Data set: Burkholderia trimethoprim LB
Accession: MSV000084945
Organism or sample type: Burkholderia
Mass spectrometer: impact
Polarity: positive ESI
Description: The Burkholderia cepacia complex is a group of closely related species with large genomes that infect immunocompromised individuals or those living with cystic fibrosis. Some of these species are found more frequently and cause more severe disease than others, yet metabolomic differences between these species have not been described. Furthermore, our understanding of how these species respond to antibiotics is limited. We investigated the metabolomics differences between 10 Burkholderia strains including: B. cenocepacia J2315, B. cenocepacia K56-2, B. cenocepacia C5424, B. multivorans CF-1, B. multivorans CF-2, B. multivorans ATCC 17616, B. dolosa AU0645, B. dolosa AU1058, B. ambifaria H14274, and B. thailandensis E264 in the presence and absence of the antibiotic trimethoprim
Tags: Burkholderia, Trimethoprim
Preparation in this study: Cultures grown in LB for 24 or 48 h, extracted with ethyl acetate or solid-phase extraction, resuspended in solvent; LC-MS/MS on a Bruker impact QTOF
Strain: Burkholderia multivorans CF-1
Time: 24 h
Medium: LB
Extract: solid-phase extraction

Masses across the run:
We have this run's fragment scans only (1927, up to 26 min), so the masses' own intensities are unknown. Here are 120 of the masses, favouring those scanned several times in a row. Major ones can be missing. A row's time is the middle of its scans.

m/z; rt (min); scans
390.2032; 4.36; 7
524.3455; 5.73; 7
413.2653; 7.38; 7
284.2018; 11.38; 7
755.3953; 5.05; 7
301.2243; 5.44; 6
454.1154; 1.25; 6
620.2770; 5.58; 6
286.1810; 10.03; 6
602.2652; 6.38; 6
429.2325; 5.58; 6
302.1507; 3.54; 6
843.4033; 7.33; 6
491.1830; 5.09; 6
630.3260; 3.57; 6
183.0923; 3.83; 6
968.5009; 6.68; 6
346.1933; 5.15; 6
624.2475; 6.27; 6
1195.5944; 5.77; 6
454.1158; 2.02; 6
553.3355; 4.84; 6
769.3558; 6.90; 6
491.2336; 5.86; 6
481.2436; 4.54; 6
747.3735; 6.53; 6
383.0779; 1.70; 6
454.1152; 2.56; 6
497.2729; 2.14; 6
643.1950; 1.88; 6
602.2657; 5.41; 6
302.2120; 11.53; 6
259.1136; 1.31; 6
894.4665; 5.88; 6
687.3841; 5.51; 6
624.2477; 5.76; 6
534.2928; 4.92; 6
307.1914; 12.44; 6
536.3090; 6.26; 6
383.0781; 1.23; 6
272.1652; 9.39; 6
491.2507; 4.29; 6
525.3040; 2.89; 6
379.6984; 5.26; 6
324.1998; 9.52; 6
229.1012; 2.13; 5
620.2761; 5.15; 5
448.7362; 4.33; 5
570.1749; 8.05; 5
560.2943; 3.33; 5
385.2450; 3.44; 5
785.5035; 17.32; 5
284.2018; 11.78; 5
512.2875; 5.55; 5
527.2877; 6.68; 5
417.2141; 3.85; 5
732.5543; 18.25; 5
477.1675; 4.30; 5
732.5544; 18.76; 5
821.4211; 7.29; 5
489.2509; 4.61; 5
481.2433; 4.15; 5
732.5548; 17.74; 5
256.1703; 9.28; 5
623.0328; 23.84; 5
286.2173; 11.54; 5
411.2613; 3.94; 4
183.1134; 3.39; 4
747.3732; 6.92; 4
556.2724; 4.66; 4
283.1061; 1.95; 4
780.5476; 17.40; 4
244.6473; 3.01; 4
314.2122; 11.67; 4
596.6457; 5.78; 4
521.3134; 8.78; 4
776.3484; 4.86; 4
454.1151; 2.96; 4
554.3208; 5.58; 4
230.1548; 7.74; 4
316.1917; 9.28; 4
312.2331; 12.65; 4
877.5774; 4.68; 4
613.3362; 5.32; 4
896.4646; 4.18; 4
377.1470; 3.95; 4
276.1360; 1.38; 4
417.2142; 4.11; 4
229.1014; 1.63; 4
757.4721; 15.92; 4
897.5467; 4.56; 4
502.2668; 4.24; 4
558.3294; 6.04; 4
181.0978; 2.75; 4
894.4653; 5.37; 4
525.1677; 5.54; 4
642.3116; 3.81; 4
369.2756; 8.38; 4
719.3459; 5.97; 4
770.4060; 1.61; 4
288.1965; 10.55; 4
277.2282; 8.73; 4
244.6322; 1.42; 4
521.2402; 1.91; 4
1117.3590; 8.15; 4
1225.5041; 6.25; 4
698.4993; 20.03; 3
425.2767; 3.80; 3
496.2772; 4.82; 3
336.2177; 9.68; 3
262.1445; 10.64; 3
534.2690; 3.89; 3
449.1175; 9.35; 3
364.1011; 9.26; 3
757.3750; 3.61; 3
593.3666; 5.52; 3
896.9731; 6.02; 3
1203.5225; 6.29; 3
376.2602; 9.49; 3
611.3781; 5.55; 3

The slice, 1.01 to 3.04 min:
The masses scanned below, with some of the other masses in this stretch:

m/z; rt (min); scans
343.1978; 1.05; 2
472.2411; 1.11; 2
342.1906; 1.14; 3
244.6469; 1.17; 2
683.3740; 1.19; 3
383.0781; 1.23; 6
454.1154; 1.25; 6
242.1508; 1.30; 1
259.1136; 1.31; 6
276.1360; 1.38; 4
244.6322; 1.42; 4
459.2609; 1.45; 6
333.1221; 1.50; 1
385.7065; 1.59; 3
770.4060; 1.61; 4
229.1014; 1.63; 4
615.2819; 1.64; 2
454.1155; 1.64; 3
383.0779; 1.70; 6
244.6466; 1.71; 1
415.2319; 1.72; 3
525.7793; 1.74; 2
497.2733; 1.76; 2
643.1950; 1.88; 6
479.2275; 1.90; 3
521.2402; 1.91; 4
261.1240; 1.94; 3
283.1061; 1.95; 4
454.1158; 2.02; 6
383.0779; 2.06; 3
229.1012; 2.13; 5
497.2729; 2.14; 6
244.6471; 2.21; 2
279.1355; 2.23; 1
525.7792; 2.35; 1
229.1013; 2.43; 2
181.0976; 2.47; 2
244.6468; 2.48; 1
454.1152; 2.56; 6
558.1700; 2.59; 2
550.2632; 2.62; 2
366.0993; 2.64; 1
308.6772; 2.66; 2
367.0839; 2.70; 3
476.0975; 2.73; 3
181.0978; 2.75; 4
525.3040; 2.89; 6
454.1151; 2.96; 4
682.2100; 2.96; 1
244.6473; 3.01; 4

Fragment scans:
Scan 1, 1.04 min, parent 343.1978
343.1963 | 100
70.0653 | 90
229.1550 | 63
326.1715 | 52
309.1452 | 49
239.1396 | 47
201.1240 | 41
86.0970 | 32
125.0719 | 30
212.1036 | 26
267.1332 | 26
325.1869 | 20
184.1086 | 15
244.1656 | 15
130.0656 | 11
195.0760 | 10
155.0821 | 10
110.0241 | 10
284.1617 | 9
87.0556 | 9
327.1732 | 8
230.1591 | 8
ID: Best ion formula, uncertain: C15H27N4O5+. This spectrum alone may not be enough to confirm it.
Peak formulas, by exact mass: 343.1963 C15H27N4O5+ precursor; 326.1715 C15H24N3O5+ (NH3 lost); 325.1869 C15H25N4O4+ (H2O lost); 284.1617 C13H22N3O4+ (C2H5NO lost); 244.1656 C11H22N3O3+ (C4H5NO2 lost); 239.1396 C12H19N2O3+ (C3H8N2O2 lost); 229.1550 C11H21N2O3+ (C4H6N2O2 lost); 212.1036 C9H14N3O3+ (C6H13NO2 lost); 201.1240 C9H17N2O3+ (C6H10N2O2 lost); 195.0760 C9H11N2O3+ (C6H16N2O2 lost); 184.1086 C8H14N3O2+ (C7H13NO3 lost); 155.0821 C7H11N2O2+ (C8H16N2O3 lost); 130.0656 C9H8N+; 125.0719 C6H9N2O+; 110.0241 C5H4NO2+; 87.0556 C3H7N2O+; 86.0970 C5H12N+; 70.0653 C4H8N+

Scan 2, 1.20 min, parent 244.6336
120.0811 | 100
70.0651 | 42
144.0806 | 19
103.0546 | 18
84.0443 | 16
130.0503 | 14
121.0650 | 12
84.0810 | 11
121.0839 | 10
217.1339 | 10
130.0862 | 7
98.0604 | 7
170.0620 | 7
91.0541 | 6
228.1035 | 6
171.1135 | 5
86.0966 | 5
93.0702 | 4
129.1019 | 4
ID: Unassigned.

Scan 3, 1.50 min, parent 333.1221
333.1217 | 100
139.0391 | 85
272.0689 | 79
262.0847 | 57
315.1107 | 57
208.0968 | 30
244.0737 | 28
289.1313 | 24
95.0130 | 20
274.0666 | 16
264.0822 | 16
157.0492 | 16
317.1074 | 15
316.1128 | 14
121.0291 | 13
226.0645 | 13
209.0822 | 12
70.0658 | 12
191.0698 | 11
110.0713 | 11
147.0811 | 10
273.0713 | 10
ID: Best ion formula, uncertain: C14H22ClN2O5+.
Structure candidates for C14H21ClN2O5 [M+H]+, most likely first: CC(N)C(=O)NC1C2CC(O)CC(O)=C2C(=O)OC1(C)CCl 0.22; none of these 0.78
Peak formulas, by exact mass: 333.1217 C14H22ClN2O5+ precursor; 315.1107 C14H20ClN2O4+ (H2O lost); 289.1313 C13H22ClN2O3+ (CO2 lost); 272.0689 C12H15ClNO4+ (C2H7NO lost); 262.0847 C11H17ClNO4+ (C3H5NO lost); 244.0737 C11H15ClNO3+ (C3H7NO2 lost); 209.0822 C11H13O4+ (C3H9ClN2O lost); 208.0968 C11H14NO3+ (C3H8ClNO2 lost); 191.0698 C11H11O3+; 157.0492 C7H9O4+ (C7H13ClN2O lost); 147.0811 C10H11O+ (C4H11ClN2O4 lost); 139.0391 C7H7O3+ (C7H15ClN2O2 lost); 121.0291 C7H5O2+; 95.0130 C5H3O2+; 70.0658 C4H8N+

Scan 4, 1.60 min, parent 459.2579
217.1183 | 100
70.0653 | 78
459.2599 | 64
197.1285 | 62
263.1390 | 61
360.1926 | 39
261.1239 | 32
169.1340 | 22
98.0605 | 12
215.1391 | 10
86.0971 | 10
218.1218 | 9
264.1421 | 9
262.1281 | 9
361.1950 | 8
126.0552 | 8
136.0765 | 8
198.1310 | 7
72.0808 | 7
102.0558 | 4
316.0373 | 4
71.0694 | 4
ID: Small ions: 169.1340 C9H17N2O+, 126.0552 C6H8NO2+, 98.0605 C5H8NO+, 86.0971 C5H12N+, 72.0808 C4H10N+, 70.0653 C4H8N+. Commonly read as 70.0653 (proline immonium), though other structures fit.

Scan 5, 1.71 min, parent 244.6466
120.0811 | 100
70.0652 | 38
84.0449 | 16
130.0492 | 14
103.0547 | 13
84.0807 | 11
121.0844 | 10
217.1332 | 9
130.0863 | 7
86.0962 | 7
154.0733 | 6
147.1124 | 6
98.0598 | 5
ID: Unassigned.

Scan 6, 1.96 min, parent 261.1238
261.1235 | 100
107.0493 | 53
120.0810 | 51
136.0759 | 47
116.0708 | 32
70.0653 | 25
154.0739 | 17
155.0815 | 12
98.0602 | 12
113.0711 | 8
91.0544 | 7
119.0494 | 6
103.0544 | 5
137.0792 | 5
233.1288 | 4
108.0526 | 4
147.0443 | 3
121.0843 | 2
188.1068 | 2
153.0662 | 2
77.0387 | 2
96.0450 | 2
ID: Level 3: C14H16N2O3 | [M+H]+ | cyclo(tyrosyl-prolyl) or isomer | O=C1C(Cc2ccc(O)cc2)N=C(O)C2CCCN12. Belongs to Organic acids and derivatives / Carboxylic acids and derivatives.
Peak formulas, by exact mass: 233.1288 C13H17N2O2+ (CO lost); 188.1068 C12H14NO+ (C2H3NO2 lost); 155.0815 C7H11N2O2+ (C7H6O lost); 154.0739 C7H10N2O2+•; 153.0662 C7H9N2O2+ (C7H8O lost); 147.0443 C9H7O2+ (C5H10N2O lost); 136.0759 C8H10NO+ (C6H7NO2 lost); 119.0494 C8H7O+ (C6H10N2O2 lost); 113.0711 C5H9N2O+ (C9H8O2 lost); 107.0493 C7H7O+ (C7H10N2O2 lost); 98.0602 C5H8NO+ (C9H9NO2 lost); 96.0450 C5H6NO+ (C9H11NO2 lost); 91.0544 C7H7+ (C7H10N2O3 lost); 77.0387 C6H5+ (C8H12N2O3 lost); 70.0653 C4H8N+ (C10H9NO3 lost)

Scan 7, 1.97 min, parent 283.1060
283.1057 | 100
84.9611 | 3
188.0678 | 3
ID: Comes out with scan 6, and the two masses fit one molecule, C14H16N2O3, as [M+H]+ there and [M+Na]+ here. That would make the ion C14H16N2NaO3+.

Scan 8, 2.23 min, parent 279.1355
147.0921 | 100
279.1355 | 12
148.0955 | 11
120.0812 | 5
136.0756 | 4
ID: [M+H]+ of C14H18N2O4, probably alpha-ribazole, Cc1cc2ncn(C3OC(CO)C(O)C3O)c2cc1C. Class: Nucleoside and nucleotide analogues.
Structure candidates for C14H18N2O4 [M+H]+, most likely first: alpha-ribazole, Cc1cc2ncn(C3OC(CO)C(O)C3O)c2cc1C 0.81; none of these 0.19
Peak formulas, by exact mass: 279.1355 C14H19N2O4+ precursor; 147.0921 C9H11N2+ (C5H8O4 lost); 120.0812 C8H10N+ (C6H9NO4 lost)

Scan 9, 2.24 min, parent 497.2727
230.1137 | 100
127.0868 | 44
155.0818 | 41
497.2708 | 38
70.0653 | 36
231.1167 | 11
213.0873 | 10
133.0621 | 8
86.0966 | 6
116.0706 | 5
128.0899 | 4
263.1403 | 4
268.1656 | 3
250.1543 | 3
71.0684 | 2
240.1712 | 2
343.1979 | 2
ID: [M+H]+ of C22H36N6O7; a weak lead is CCC(C)C(NC(=O)C1CCCN1C(=O)CN)C(=O)N1CCCC1C(=O)NC(CC(N)=O)C(=O)O or something close to it. Class: Polypeptides.
Structure candidates for C22H36N6O7 [M+H]+, most likely first: CCC(C)C(NC(=O)C1CCCN1C(=O)CN)C(=O)N1CCCC1C(=O)NC(CC(N)=O)C(=O)O 0.20; CC(C)CC(NC(=O)C1CCCN1C(=O)CN)C(=O)N1CCCC1C(=O)NC(CC(N)=O)C(=O)O (in silico) 0.06; none of these 0.74
Peak formulas, by exact mass: 497.2708 C22H37N6O7+ precursor; 230.1137 C9H16N3O4+; 213.0873 C9H13N2O4+; 155.0818 C7H11N2O2+; 127.0868 C6H11N2O+; 116.0706 C5H10NO2+; 86.0966 C5H12N+; 70.0653 C4H8N+

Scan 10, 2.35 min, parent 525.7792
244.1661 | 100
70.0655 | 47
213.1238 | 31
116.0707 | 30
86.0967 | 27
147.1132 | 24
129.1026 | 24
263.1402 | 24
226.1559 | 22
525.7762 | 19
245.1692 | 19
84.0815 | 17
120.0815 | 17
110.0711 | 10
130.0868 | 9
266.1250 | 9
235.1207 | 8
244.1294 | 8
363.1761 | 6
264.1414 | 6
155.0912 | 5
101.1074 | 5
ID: Small ions: 147.1132 C6H15N2O2+, 130.0868 C6H12NO2+, 129.1026 C6H13N2O+, 120.0815 C8H10N+, 116.0707 C5H10NO2+, 110.0711 C5H8N3+, 101.1074 C5H13N2+, 86.0967 C5H12N+, 70.0655 C4H8N+. Commonly read as 120.0815 (phenylalanine immonium), 86.0967 (leucine or isoleucine immonium), 70.0655 (proline immonium), though other structures fit.

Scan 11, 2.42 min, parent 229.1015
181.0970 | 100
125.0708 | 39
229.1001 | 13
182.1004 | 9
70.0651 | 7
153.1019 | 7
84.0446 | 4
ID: [M+H]+ of C10H16N2O2S; a weak lead is cyclo(methionylpropyl), CSCCC1NC(=O)C2CCCN2C1=O or something close to it.
Peak formulas, by exact mass: 229.1001 C10H17N2O2S+ precursor; 181.0970 C9H13N2O2+ (CH4S lost); 153.1019 C8H13N2O+ (C2H4OS lost); 125.0708 C6H9N2O+ (C4H8OS lost); 84.0446 C4H6NO+ (C6H11NOS lost); 70.0651 C4H8N+ (C6H9NO2S lost)

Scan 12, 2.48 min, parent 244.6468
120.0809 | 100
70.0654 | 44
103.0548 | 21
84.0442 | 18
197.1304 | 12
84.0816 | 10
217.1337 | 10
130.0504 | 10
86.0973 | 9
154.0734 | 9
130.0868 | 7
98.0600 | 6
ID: No annotation.

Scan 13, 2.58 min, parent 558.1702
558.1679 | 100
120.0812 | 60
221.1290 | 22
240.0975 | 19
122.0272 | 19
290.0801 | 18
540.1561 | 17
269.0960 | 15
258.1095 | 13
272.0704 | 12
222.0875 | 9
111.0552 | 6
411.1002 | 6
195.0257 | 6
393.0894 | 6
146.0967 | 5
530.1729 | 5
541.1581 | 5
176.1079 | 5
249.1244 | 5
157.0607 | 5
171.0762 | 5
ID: Ion C22H32N5O8S2+, likely [M+H]+ of C22H31N5O8S2; structure open.
Structure candidates for C22H31N5O8S2 [M+H]+, most likely first: CC(O)C1NC(=O)C(CO)NC(=O)C(N)CSSCC(C(=O)O)NC(=O)C(Cc2ccccc2)NC1=O (in silico) 0.10; none of these 0.90
Peak formulas, by exact mass: 558.1679 C22H32N5O8S2+ precursor; 249.1244 C13H17N2O3+; 222.0875 C10H12N3O3+; 221.1290 C12H17N2O2+; 176.1079 C11H14NO+; 171.0762 C7H11N2O3+; 157.0607 C6H9N2O3+; 146.0967 C10H12N+; 122.0272 C3H8NO2S+; 120.0812 C8H10N+; 111.0552 C5H7N2O+

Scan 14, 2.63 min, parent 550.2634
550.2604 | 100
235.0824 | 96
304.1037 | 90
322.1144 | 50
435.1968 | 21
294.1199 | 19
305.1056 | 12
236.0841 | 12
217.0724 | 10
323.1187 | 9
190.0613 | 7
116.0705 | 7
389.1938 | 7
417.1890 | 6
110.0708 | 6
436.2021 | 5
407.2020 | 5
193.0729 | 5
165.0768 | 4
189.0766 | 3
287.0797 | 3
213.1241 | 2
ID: Ion C24H36N7O8+, likely [M+H]+ of C24H35N7O8; structure open. Class: Polypeptides.
Peak formulas, by exact mass: 550.2604 C24H36N7O8+ precursor; 417.1890 C19H25N6O5+ (C5H11NO3 lost); 389.1938 C18H25N6O4+ (C6H11NO4 lost); 322.1144 C13H16N5O5+; 217.0724 C10H9N4O2+; 193.0729 C8H9N4O2+; 190.0613 C9H8N3O2+; 116.0705 C5H10NO2+; 110.0708 C5H8N3+

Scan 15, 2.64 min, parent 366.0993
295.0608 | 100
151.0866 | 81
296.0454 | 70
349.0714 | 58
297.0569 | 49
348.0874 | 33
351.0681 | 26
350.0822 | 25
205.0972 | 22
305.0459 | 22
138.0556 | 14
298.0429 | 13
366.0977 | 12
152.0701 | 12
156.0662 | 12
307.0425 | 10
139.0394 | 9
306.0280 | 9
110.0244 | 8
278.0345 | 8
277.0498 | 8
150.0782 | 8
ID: Best ion formula, uncertain: C14H22Cl2N3O4+.
Peak formulas, by exact mass: 366.0977 C14H22Cl2N3O4+ precursor; 349.0714 C14H19Cl2N2O4+ (NH3 lost); 348.0874 C14H20Cl2N3O3+ (H2O lost); 305.0459 C12H15Cl2N2O3+ (C2H7NO lost); 296.0454 C11H16Cl2NO4+ (C3H6N2 lost); 295.0608 C11H17Cl2N2O3+ (C3H5NO lost); 278.0345 C11H14Cl2NO3+ (C3H8N2O lost); 205.0972 C11H13N2O2+; 156.0662 C7H10NO3+; 152.0701 C8H10NO2+; 151.0866 C8H11N2O+; 139.0394 C7H7O3+; 138.0556 C7H8NO2+; 110.0244 C5H4NO2+

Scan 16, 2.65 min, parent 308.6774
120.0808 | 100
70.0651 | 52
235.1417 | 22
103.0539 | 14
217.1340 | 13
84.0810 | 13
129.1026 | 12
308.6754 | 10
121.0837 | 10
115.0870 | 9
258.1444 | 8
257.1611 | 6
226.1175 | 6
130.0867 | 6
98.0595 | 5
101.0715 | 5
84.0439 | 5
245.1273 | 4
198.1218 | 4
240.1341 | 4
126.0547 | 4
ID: Small ions: 84.0810 C5H10N+, 70.0651 C4H8N+. Commonly read as 70.0651 (proline immonium), though other structures fit.

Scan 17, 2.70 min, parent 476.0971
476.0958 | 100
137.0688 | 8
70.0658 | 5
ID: Ion C17H25Cl2N3NaO7+, likely [M+Na]+ of C17H25Cl2N3O7; structure open. Another ion of the same compound would help confirm this.
Peak formulas, by exact mass: 476.0958 C17H25Cl2N3NaO7+ precursor; 137.0688 C5H10N2NaO+; 70.0658 C4H8N+

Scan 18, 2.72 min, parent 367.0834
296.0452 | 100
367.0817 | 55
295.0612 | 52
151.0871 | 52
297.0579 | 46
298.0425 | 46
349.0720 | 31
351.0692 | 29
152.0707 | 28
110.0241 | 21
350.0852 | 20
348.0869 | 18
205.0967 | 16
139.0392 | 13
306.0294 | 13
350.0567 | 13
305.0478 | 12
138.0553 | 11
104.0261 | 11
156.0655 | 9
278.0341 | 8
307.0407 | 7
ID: Ion C14H21Cl2N2O5+, likely [M+H]+ of C14H20Cl2N2O5; structure open. This scan alone may not settle the call.
Structure candidates for C14H20Cl2N2O5 [M+H]+, most likely first: CC(N)C(=O)NC1C2CC(O)CC(O)=C2C(=O)OC1(C)C(Cl)Cl 0.38; CC(N)C(=O)NC1C2C(=C(O)CCC2O)C(=O)OC1(C)C(Cl)Cl 0.14; none of these 0.48
Peak formulas, by exact mass: 367.0817 C14H21Cl2N2O5+ precursor; 350.0567 C14H18Cl2NO5+ (NH3 lost); 349.0720 C14H19Cl2N2O4+ (H2O lost); 306.0294 C12H14Cl2NO4+ (C2H7NO lost); 296.0452 C11H16Cl2NO4+ (C3H5NO lost); 295.0612 C11H17Cl2N2O3+ (C3H4O2 lost); 278.0341 C11H14Cl2NO3+ (C3H7NO2 lost); 205.0967 C11H13N2O2+; 156.0655 C7H10NO3+; 152.0707 C8H10NO2+; 151.0871 C8H11N2O+; 139.0392 C7H7O3+; 138.0553 C7H8NO2+; 110.0241 C5H4NO2+; 104.0261 C4H7ClN+

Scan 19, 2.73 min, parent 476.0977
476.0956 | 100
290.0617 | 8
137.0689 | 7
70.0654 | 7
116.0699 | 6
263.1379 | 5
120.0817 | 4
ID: Ion C17H25Cl2N3NaO7+, likely [M+Na]+ of C17H25Cl2N3O7; structure open. Another ion of the same compound would help confirm this.
Peak formulas, by exact mass: 476.0956 C17H25Cl2N3NaO7+ precursor; 263.1379 C12H20N2NaO3+; 137.0689 C5H10N2NaO+; 120.0817 C8H10N+; 116.0699 C5H10NO2+; 70.0654 C4H8N+

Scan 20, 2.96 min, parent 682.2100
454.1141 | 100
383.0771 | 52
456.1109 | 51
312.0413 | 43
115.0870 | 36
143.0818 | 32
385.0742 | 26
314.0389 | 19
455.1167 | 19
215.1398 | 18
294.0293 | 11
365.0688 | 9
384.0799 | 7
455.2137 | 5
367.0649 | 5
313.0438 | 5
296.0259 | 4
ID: Small ions: 143.0818 C6H11N2O2+, 115.0870 C5H11N2O+.

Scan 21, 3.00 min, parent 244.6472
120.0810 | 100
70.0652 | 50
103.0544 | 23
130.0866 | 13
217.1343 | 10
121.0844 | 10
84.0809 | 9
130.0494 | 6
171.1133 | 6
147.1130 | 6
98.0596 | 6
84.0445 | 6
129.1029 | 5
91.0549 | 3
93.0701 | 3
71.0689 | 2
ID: Not annotated.

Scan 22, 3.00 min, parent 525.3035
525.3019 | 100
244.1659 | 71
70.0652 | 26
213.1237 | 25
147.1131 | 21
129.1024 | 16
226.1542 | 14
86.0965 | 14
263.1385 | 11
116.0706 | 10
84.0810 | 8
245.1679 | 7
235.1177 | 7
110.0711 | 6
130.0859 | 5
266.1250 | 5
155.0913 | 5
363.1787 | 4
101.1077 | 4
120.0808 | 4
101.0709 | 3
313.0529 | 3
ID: Best ion formula, uncertain: C24H41N6O7+.
Peak formulas, by exact mass: 525.3019 C24H41N6O7+ precursor; 363.1787 C16H23N6O4+ (C8H18O3 lost); 313.0529 C9H9N6O7+; 266.1250 C11H16N5O3+; 263.1385 C12H17N5O2+•; 244.1659 C11H22N3O3+; 235.1177 C10H19O6+; 226.1542 C9H18N6O+•; 213.1237 C10H17N2O3+; 147.1131 C6H15N2O2+; 130.0859 C6H12NO2+; 129.1024 C6H13N2O+; 120.0808 C8H10N+; 116.0706 C5H10NO2+; 110.0711 C5H8N3+; 101.1077 C5H13N2+; 101.0709 C4H9N2O+; 86.0965 C5H12N+; 84.0810 C5H10N+; 70.0652 C4H8N+

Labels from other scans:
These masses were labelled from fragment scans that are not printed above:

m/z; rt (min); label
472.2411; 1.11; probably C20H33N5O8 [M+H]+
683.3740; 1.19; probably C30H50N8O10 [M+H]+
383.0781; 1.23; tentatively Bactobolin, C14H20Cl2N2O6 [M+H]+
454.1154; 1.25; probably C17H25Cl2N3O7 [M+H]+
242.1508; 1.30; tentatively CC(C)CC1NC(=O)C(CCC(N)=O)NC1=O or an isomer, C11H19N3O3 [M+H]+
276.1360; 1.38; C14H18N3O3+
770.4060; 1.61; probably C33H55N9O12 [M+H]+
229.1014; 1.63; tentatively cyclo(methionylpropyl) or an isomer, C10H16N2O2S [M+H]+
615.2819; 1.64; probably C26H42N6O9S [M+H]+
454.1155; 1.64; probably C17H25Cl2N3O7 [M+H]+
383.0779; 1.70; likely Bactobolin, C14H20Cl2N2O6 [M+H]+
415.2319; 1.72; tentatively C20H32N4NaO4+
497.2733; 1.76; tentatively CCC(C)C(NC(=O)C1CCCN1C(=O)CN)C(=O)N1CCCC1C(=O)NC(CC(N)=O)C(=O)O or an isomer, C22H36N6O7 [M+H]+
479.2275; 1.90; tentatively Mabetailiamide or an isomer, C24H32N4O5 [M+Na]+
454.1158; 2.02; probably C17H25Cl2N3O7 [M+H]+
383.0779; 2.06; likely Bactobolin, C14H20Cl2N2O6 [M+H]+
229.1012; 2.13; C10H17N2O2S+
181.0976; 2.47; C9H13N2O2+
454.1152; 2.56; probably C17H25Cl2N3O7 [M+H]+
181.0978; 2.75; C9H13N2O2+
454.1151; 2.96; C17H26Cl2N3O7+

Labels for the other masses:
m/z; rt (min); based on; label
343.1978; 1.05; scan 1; tentatively C15H27N4O5+
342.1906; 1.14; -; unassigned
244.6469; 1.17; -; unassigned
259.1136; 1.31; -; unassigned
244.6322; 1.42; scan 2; unassigned
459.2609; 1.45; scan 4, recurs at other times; unassigned (perhaps background, or a peak's tail)
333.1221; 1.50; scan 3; tentatively C14H22ClN2O5+
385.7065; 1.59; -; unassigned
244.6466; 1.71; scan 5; unassigned
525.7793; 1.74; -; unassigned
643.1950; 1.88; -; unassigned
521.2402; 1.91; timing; probably [2M+H]+ of the molecule that gives 261.1240 (tentatively cyclo(tyrosyl-prolyl) or an isomer)
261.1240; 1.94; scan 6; tentatively cyclo(tyrosyl-prolyl) or an isomer, C14H16N2O3 [M+H]+
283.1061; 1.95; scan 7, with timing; probably [M+Na]+ of the molecule that gives 261.1240 (tentatively cyclo(tyrosyl-prolyl) or an isomer)
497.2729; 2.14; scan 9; tentatively CCC(C)C(NC(=O)C1CCCN1C(=O)CN)C(=O)N1CCCC1C(=O)NC(CC(N)=O)C(=O)O or an isomer, C22H36N6O7 [M+H]+
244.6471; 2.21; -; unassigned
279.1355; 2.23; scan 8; likely alpha-ribazole, C14H18N2O4 [M+H]+
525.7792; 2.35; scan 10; unassigned
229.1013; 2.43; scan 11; tentatively cyclo(methionylpropyl) or an isomer, C10H16N2O2S [M+H]+
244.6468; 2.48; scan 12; unassigned
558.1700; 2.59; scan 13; probably C22H31N5O8S2 [M+H]+
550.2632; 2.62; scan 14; probably C24H35N7O8 [M+H]+
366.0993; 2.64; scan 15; tentatively C14H22Cl2N3O4+
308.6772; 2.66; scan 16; unassigned
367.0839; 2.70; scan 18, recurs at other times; probably C14H20Cl2N2O5 [M+H]+ (perhaps background, or a peak's tail)
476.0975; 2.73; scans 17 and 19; probably C17H25Cl2N3O7 [M+Na]+
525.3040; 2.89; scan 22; tentatively C24H41N6O7+
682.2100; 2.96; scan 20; unassigned
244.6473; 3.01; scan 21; unassigned

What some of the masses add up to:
- At 1.94 min, 3 masses probably come from one molecule, tentatively cyclo(tyrosyl-prolyl) or an isomer (C14H16N2O3): 261.1240 [M+H]+, 283.1061 [M+Na]+ and 521.2402 [2M+H]+.